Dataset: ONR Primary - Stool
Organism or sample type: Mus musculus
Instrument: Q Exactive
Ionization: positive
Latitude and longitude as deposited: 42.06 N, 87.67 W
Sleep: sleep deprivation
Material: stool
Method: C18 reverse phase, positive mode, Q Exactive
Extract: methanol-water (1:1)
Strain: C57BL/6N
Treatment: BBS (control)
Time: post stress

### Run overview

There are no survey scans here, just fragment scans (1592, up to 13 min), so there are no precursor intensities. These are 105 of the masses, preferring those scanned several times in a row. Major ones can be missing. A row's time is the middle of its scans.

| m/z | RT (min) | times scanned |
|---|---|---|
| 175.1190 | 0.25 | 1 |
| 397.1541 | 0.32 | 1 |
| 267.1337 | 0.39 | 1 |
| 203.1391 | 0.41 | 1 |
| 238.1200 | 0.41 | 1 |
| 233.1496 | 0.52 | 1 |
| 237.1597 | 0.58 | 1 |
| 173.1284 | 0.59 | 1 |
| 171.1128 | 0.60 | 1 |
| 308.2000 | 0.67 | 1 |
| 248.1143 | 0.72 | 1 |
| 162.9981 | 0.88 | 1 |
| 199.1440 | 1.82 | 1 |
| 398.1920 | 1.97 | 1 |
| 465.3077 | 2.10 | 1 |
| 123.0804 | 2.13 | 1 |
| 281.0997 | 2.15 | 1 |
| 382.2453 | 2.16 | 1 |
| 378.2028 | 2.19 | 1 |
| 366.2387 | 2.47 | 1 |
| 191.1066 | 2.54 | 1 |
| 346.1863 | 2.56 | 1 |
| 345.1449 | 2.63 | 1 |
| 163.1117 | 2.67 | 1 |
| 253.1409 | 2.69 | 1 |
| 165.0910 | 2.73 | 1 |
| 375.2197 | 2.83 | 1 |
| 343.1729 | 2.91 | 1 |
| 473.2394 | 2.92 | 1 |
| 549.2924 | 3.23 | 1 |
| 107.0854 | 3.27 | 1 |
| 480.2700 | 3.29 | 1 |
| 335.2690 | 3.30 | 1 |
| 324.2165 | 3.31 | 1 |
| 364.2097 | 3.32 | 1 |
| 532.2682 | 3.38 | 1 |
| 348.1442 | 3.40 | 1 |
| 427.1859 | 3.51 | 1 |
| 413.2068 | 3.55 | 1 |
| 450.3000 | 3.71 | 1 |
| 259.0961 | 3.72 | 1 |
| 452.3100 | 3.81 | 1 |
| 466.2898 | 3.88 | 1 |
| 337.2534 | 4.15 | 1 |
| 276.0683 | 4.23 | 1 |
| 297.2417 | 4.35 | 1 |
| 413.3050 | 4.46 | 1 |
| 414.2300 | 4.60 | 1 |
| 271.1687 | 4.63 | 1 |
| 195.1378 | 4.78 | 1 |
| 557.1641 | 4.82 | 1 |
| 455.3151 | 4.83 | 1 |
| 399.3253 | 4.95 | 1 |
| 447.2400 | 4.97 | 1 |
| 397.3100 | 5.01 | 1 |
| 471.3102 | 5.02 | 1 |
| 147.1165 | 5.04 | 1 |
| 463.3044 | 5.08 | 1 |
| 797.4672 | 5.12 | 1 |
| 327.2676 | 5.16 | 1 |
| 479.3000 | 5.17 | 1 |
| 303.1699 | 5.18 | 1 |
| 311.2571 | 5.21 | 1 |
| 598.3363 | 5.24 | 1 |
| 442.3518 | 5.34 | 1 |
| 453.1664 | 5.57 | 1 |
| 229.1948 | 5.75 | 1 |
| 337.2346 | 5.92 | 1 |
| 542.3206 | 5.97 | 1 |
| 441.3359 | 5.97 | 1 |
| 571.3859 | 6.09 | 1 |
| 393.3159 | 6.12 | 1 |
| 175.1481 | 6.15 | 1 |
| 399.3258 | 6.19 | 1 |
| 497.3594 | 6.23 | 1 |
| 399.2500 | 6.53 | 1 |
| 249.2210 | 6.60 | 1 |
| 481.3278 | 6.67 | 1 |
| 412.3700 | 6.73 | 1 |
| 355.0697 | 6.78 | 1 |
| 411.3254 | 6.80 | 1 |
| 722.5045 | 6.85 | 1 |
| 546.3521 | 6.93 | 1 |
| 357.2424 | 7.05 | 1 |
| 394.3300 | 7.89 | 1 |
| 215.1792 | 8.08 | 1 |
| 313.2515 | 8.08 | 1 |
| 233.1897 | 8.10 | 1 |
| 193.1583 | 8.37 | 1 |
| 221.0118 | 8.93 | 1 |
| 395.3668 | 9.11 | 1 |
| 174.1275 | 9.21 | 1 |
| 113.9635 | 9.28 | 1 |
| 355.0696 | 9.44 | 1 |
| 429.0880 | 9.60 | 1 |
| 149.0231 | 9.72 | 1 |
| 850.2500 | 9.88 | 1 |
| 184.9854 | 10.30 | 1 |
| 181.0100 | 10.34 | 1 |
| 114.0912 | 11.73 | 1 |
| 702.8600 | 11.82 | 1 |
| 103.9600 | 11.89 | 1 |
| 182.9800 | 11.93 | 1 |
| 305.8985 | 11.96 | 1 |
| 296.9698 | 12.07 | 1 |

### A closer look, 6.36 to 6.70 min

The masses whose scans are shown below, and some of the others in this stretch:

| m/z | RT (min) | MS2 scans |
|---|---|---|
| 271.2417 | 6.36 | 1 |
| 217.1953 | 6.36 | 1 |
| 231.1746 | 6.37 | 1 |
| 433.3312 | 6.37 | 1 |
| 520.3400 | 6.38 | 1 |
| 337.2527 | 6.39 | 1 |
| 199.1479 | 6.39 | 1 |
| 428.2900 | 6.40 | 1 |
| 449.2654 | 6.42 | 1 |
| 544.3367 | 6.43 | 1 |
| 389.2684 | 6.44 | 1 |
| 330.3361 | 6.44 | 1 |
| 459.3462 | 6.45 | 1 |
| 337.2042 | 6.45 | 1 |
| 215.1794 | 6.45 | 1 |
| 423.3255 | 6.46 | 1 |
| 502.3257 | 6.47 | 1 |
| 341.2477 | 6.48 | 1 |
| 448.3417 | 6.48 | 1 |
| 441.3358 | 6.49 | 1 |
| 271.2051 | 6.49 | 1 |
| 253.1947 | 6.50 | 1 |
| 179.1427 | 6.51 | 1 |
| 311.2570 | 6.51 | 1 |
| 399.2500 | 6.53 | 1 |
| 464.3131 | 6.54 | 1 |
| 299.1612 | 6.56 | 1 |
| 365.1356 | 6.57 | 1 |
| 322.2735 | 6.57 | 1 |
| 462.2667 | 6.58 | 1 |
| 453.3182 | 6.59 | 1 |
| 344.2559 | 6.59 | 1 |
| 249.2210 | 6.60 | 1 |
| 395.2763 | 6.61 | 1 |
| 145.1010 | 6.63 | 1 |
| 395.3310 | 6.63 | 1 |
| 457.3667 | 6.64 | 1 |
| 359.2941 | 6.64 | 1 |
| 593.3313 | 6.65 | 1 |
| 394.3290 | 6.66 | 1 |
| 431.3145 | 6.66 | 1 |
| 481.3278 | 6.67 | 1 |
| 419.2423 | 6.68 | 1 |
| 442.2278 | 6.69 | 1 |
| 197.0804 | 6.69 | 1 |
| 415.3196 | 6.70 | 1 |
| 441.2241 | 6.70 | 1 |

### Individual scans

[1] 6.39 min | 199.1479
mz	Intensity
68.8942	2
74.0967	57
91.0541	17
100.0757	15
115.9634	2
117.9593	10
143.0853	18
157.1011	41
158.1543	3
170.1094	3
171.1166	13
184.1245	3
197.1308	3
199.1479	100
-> The ion is C15H19+. Confidence 1.00.
Peak assignments: m/z 91.0541 C7H7+ | m/z 143.0853 C11H11+ | m/z 157.1011 C12H13+ | m/z 171.1166 C13H15+ | m/z 199.1479 C15H19+ precursor

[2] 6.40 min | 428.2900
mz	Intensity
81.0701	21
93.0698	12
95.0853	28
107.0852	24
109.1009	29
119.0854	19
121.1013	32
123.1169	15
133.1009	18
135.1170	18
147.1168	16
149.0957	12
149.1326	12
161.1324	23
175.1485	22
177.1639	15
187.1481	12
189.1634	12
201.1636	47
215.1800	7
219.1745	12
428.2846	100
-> Ranked ion formulas (unconfirmed): C25H38N3O3+ 0.69. The first would be C25H37N3O3 as [M+H]+. If C25H38N3O3+: peaks explained: 219.1745 C15H23O+, 215.1800 C16H23+, 201.1636 C15H21+, 189.1634 C14H21+, 187.1481 C14H19+, 177.1639 C13H21+, 175.1485 C13H19+, 161.1324 C12H17+, 149.1326 C11H17+, 149.0957 C10H13O+, 147.1168 C11H15+, 135.1170 C10H15+, 133.1009 C10H13+, 123.1169 C9H15+, 121.1013 C9H13+, 119.0854 C9H11+, 109.1009 C8H13+, 107.0852 C8H11+, 95.0853 C7H11+, 93.0698 C7H9+, 81.0701 C6H9+. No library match.

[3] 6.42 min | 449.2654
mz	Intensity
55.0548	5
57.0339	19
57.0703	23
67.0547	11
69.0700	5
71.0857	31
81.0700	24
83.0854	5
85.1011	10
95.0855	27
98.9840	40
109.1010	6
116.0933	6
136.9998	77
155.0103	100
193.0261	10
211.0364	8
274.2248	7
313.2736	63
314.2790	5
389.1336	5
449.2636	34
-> Ion formula probably C22H42O7P+. Another ion of the same compound would help confirm this. Confidence 0.68.
Peak assignments: m/z 55.0548 C4H7+ | m/z 57.0339 C3H5O+ | m/z 57.0703 C4H9+ | m/z 67.0547 C5H7+ | m/z 69.0700 C5H9+ | m/z 71.0857 C5H11+ | m/z 81.0700 C6H9+ | m/z 83.0854 C6H11+ | m/z 85.1011 C6H13+ | m/z 95.0855 C7H11+ | m/z 98.9840 H4O4P+ | m/z 109.1010 C8H13+ | m/z 136.9998 C3H6O4P+ | m/z 155.0103 C3H8O5P+ | m/z 193.0261 C6H10O5P+ | m/z 211.0364 C6H12O6P+ | m/z 313.2736 C19H37O3+ | m/z 449.2636 C22H42O7P+ precursor

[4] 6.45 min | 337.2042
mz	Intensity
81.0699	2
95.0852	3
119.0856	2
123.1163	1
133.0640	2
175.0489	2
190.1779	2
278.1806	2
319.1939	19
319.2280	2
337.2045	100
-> Mass differences fit H2O to 319.1939. Low-mass fragments fit 123.1163 C9H15+, 119.0856 C9H11+, 95.0852 C7H11+, 81.0699 C6H9+. Ranked ion formulas (unconfirmed): C17H29N4OS+ 0.32. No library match.

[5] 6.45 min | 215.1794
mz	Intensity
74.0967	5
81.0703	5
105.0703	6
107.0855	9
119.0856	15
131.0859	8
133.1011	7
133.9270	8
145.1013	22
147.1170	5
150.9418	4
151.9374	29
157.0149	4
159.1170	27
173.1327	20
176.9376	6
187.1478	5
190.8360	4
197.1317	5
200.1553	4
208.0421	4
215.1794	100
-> The ion is C16H23+. This scan alone may not settle the call. Confidence 0.97.
Peak assignments: m/z 81.0703 C6H9+ | m/z 105.0703 C8H9+ | m/z 107.0855 C8H11+ | m/z 119.0856 C9H11+ | m/z 131.0859 C10H11+ | m/z 133.1011 C10H13+ | m/z 145.1013 C11H13+ | m/z 147.1170 C11H15+ | m/z 159.1170 C12H15+ | m/z 173.1327 C13H17+ | m/z 187.1478 C14H19+ | m/z 200.1553 C15H20+• | m/z 215.1794 C16H23+ precursor

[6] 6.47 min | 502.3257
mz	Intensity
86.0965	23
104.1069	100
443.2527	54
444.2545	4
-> C24H50NNaO6P+; most likely C24H50NO6P as [M+Na]+. No structure assigned. Confidence 1.00. Likely class: Glycerophospholipids.
Peak assignments: m/z 86.0965 C5H12N+ | m/z 104.1069 C5H14NO+ | m/z 443.2527 C21H41NaO6P+

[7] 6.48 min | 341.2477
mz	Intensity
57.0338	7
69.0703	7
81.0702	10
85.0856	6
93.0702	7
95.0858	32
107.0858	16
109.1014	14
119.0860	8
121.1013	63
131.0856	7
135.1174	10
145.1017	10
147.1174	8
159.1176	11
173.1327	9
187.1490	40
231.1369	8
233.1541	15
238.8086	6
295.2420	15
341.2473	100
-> The ion is C23H33O2+. Confidence 0.98.
Peak assignments: m/z 57.0338 C3H5O+ | m/z 69.0703 C5H9+ | m/z 81.0702 C6H9+ | m/z 93.0702 C7H9+ | m/z 95.0858 C7H11+ | m/z 107.0858 C8H11+ | m/z 109.1014 C8H13+ | m/z 119.0860 C9H11+ | m/z 121.1013 C9H13+ | m/z 131.0856 C10H11+ | m/z 135.1174 C10H15+ | m/z 145.1017 C11H13+ | m/z 147.1174 C11H15+ | m/z 159.1176 C12H15+ | m/z 173.1327 C13H17+ | m/z 231.1369 C15H19O2+ | m/z 233.1541 C15H21O2+ | m/z 295.2420 C22H31+ | m/z 341.2473 C23H33O2+ precursor

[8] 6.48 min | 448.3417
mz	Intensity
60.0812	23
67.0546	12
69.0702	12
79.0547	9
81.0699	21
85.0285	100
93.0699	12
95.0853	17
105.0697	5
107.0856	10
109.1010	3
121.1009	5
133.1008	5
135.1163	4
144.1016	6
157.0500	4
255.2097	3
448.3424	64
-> C27H45NO4, seen as [M+H]+: CAR 20:4. Double-bond position and branching are not determined. Belongs to acylcarnitine.
Peak assignments: m/z 60.0812 C3H10N+ | m/z 67.0546 C5H7+ | m/z 69.0702 C5H9+ | m/z 79.0547 C6H7+ | m/z 81.0699 C6H9+ | m/z 85.0285 C4H5O2+ | m/z 93.0699 C7H9+ | m/z 95.0853 C7H11+ | m/z 105.0697 C8H9+ | m/z 107.0856 C8H11+ | m/z 109.1010 C8H13+ | m/z 133.1008 C10H13+ | m/z 135.1163 C10H15+ | m/z 448.3424 C27H46NO4+ precursor

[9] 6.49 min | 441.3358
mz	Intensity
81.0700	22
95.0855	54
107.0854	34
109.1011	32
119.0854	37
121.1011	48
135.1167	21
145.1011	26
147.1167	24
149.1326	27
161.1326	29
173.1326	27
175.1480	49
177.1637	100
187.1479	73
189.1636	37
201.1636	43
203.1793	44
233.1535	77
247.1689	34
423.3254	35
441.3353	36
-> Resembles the [M+H]+ spectrum of Betulonic acid (C=C(C)C1CCC2(C(=O)O)CCC3(C)C(CCC4C5(C)CCC(=O)C(C)(C)C5CCC43C)C12, m/z 455.3520); the precursor differs by -CH2. Ion C29H45O3+, neutral C29H44O3. Suggests one CH2 fewer (demethylated form or lower homolog). The scaffold is a hypothesis.
Peak assignments: m/z 81.0700 C6H9+ | m/z 95.0855 C7H11+ | m/z 107.0854 C8H11+ | m/z 109.1011 C8H13+ | m/z 119.0854 C9H11+ | m/z 121.1011 C9H13+ | m/z 135.1167 C10H15+ | m/z 145.1011 C11H13+ | m/z 147.1167 C11H15+ | m/z 149.1326 C11H17+ | m/z 161.1326 C12H17+ | m/z 173.1326 C13H17+ | m/z 175.1480 C13H19+ | m/z 177.1637 C13H21+ | m/z 187.1479 C14H19+ | m/z 189.1636 C14H21+ | m/z 201.1636 C15H21+ | m/z 203.1793 C15H23+ | m/z 233.1535 C15H21O2+ | m/z 423.3254 C29H43O2+ | m/z 441.3353 C29H45O3+ precursor

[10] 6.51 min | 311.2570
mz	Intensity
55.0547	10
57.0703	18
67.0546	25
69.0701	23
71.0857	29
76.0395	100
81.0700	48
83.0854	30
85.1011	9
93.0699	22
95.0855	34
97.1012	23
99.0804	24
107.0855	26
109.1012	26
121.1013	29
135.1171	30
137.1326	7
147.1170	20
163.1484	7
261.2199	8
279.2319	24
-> Ion formula probably C19H35O3+. This scan alone may not settle the call. Confidence 0.57.
Peak assignments: m/z 55.0547 C4H7+ | m/z 57.0703 C4H9+ | m/z 67.0546 C5H7+ | m/z 69.0701 C5H9+ | m/z 71.0857 C5H11+ | m/z 81.0700 C6H9+ | m/z 83.0854 C6H11+ | m/z 85.1011 C6H13+ | m/z 93.0699 C7H9+ | m/z 95.0855 C7H11+ | m/z 97.1012 C7H13+ | m/z 99.0804 C6H11O+ | m/z 107.0855 C8H11+ | m/z 109.1012 C8H13+ | m/z 121.1013 C9H13+ | m/z 135.1171 C10H15+ | m/z 137.1326 C10H17+ | m/z 147.1170 C11H15+ | m/z 163.1484 C12H19+ | m/z 279.2319 C18H31O2+

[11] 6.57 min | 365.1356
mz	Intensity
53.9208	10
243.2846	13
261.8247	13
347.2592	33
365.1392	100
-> Ion formula probably C20H22NaO5+. This scan alone may not settle the call.

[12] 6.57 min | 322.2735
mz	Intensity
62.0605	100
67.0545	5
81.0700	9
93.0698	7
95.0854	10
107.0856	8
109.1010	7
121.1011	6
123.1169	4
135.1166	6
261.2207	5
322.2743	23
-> A weak lead: NAE 18:3, C20H35NO2, [M+H]+. Confidence 0.98.
Peak assignments: m/z 62.0605 C2H8NO+ | m/z 67.0545 C5H7+ | m/z 81.0700 C6H9+ | m/z 93.0698 C7H9+ | m/z 95.0854 C7H11+ | m/z 107.0856 C8H11+ | m/z 109.1010 C8H13+ | m/z 121.1011 C9H13+ | m/z 123.1169 C9H15+ | m/z 135.1166 C10H15+ | m/z 261.2207 C18H29O+ | m/z 322.2743 C20H36NO2+ precursor

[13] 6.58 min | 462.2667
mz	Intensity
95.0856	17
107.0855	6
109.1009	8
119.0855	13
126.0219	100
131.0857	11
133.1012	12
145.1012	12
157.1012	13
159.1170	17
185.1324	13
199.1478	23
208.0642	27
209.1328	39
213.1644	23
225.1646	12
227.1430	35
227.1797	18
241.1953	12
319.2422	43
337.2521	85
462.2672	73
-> Ion formula probably C26H40NO4S+. Confidence 0.64.
Peak assignments: m/z 95.0856 C7H11+ | m/z 107.0855 C8H11+ | m/z 109.1009 C8H13+ | m/z 119.0855 C9H11+ | m/z 126.0219 C2H8NO3S+ | m/z 131.0857 C10H11+ | m/z 133.1012 C10H13+ | m/z 145.1012 C11H13+ | m/z 157.1012 C12H13+ | m/z 159.1170 C12H15+ | m/z 185.1324 C14H17+ | m/z 199.1478 C15H19+ | m/z 208.0642 C7H14NO4S+ | m/z 209.1328 C16H17+ | m/z 213.1644 C16H21+ | m/z 225.1646 C17H21+ | m/z 227.1430 C16H19O+ | m/z 227.1797 C17H23+ | m/z 241.1953 C18H25+ | m/z 319.2422 C24H31+ | m/z 337.2521 C24H33O+ | m/z 462.2672 C26H40NO4S+ precursor

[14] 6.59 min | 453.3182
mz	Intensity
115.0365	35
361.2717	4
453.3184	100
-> C24H46NaO6+; most likely C24H46O6 as [M+Na]+. No structure assigned. Confidence 0.99.
Peak assignments: m/z 115.0365 C3H8NaO3+ | m/z 361.2717 C21H38NaO3+ | m/z 453.3184 C24H46NaO6+ precursor

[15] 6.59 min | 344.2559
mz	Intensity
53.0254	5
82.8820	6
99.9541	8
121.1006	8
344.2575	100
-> Elutes with scan 12, and the two masses fit one molecule, C20H35NO2, as [M+H]+ there and [M+Na]+ here. So this ion is probably C20H35NNaO2+.

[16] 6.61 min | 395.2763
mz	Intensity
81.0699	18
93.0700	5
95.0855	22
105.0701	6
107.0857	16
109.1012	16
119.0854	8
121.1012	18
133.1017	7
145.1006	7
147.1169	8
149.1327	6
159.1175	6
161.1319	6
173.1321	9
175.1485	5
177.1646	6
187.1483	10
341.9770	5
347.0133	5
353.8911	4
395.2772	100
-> Low-mass fragments fit 173.1321 C13H17+, 161.1319 C12H17+, 159.1175 C12H15+, 149.1327 C11H17+, 147.1169 C11H15+, 145.1006 C11H13+, 133.1017 C10H13+, 121.1012 C9H13+, 119.0854 C9H11+, 109.1012 C8H13+, 107.0857 C8H11+, 105.0701 C8H9+, 95.0855 C7H11+, 93.0700 C7H9+, 81.0699 C6H9+. No formula scored well. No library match.

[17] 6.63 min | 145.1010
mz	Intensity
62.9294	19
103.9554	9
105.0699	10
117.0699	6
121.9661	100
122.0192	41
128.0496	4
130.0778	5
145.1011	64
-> Ion formula probably C11H13+. Possibly formed in the source. Much of the strong signal is not assigned to this ion.

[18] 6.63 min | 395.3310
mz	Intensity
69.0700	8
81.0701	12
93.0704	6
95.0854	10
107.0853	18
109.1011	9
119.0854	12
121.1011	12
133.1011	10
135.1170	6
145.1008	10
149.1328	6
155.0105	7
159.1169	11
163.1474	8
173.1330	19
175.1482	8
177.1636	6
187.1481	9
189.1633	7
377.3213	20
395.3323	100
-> Ion formula probably C28H43O+. This scan alone may not settle the call. Confidence 0.79.
Peak assignments: m/z 69.0700 C5H9+ | m/z 81.0701 C6H9+ | m/z 93.0704 C7H9+ | m/z 95.0854 C7H11+ | m/z 107.0853 C8H11+ | m/z 109.1011 C8H13+ | m/z 119.0854 C9H11+ | m/z 121.1011 C9H13+ | m/z 133.1011 C10H13+ | m/z 135.1170 C10H15+ | m/z 145.1008 C11H13+ | m/z 149.1328 C11H17+ | m/z 159.1169 C12H15+ | m/z 163.1474 C12H19+ | m/z 173.1330 C13H17+ | m/z 175.1482 C13H19+ | m/z 177.1636 C13H21+ | m/z 187.1481 C14H19+ | m/z 189.1633 C14H21+ | m/z 377.3213 C28H41+ | m/z 395.3323 C28H43O+ precursor
Possible structures (probability): 0.21 ergosta-5,7,22,24(28)-tetraen-3beta-ol, C=C(C=CC(C)C1CCC2C3=CC=C4CC(O)CCC4(C)C3CCC21C)C(C)C as [M+H]+ | 0.05 C#CC(C)(O)CCC(C)C1CCC2C3CC=C4CC(C)(O)CCC4(C)C3CCC12C as [M+H-H2O]+ | 0.74 none of these

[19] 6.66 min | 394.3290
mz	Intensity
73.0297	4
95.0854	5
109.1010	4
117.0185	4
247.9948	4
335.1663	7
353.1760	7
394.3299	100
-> Ion formula probably C24H44NO3+. This scan alone may not settle the call.

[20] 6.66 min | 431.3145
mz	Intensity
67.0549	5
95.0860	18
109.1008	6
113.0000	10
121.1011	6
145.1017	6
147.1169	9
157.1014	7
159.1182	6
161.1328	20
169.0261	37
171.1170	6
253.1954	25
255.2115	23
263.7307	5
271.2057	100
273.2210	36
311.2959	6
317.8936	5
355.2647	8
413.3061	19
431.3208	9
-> Ion formula probably C27H43O4+. Confidence 0.79. Likely class: Steroids and steroid derivatives.
Peak assignments: m/z 67.0549 C5H7+ | m/z 95.0860 C7H11+ | m/z 109.1008 C8H13+ | m/z 121.1011 C9H13+ | m/z 145.1017 C11H13+ | m/z 147.1169 C11H15+ | m/z 157.1014 C12H13+ | m/z 161.1328 C12H17+ | m/z 171.1170 C13H15+ | m/z 253.1954 C19H25+ | m/z 255.2115 C19H27+ | m/z 271.2057 C19H27O+ | m/z 273.2210 C19H29O+ | m/z 413.3061 C27H41O3+

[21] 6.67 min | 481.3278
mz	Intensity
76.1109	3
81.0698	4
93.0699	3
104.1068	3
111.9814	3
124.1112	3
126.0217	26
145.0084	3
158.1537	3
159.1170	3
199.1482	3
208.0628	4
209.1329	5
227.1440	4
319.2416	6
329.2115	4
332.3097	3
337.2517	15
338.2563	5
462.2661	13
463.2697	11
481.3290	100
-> Ion formula probably C29H46NaO4+. Another ion of the same compound would help confirm this.

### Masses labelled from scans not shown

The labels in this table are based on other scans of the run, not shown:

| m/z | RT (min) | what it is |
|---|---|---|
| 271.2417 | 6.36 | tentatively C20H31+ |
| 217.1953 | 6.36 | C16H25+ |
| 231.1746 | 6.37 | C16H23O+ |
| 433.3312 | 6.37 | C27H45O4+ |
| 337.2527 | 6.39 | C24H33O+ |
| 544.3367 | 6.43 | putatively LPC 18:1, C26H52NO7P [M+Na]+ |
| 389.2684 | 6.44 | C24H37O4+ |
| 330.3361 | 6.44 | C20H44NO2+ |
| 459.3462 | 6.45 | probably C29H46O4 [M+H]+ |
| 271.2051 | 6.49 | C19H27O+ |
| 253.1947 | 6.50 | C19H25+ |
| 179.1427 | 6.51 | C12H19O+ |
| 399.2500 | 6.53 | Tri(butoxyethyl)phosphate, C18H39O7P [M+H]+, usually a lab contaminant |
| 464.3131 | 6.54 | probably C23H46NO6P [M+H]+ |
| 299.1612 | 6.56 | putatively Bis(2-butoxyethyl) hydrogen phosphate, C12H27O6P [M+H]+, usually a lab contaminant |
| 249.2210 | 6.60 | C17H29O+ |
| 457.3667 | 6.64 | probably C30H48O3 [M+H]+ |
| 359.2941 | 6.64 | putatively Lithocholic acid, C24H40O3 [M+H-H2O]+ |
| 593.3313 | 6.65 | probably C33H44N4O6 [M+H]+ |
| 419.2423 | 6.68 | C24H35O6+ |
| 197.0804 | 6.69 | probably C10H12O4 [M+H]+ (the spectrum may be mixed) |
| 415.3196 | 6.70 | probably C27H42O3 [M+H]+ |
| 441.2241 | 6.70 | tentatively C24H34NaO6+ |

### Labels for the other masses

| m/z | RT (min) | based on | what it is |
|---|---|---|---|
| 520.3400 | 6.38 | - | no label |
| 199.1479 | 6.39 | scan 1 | C15H19+ |
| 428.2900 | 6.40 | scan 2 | no label |
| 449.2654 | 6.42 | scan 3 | tentatively C22H42O7P+ |
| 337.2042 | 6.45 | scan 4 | no label |
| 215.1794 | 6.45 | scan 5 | probably C16H23+ |
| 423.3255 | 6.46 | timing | probably [M+H-2H2O]+ of the molecule that gives 459.3462 (C29H46O4) |
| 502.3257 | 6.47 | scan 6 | probably C24H50NO6P [M+Na]+ |
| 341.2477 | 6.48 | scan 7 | C23H33O2+ |
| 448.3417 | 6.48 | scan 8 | putatively CAR 20:4, C27H45NO4 [M+H]+ |
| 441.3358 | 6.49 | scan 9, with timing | probably [M+H-H2O]+ of the molecule that gives 459.3462 (C29H46O4) |
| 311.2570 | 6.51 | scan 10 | tentatively C19H35O3+ |
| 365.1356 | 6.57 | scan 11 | tentatively C20H22NaO5+ |
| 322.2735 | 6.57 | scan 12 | tentatively NAE 18:3, C20H35NO2 [M+H]+ |
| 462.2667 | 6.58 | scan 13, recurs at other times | tentatively C26H40NO4S+ (perhaps background, or a peak's tail) |
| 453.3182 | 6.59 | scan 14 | probably C24H46O6 [M+Na]+ |
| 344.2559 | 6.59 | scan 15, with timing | probably [M+Na]+ of the molecule that gives 322.2735 (tentatively NAE 18:3) |
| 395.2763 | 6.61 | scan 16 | no label |
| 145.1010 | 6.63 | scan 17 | tentatively C11H13+ (the spectrum may be mixed) |
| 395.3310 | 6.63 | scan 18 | tentatively C28H43O+ |
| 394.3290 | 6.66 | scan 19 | tentatively C24H44NO3+ |
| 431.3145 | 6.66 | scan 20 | tentatively C27H43O4+ |
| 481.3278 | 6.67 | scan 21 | tentatively C29H46NaO4+ |
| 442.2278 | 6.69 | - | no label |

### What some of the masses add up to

- At 6.45 min, 3 masses probably come from one molecule, C29H46O4: 459.3462 [M+H]+, 441.3358 [M+H-H2O]+ and 423.3255 [M+H-2H2O]+.
- At 6.57 min, 2 masses probably come from one molecule, tentatively NAE 18:3 (C20H35NO2): 322.2735 [M+H]+ and 344.2559 [M+Na]+.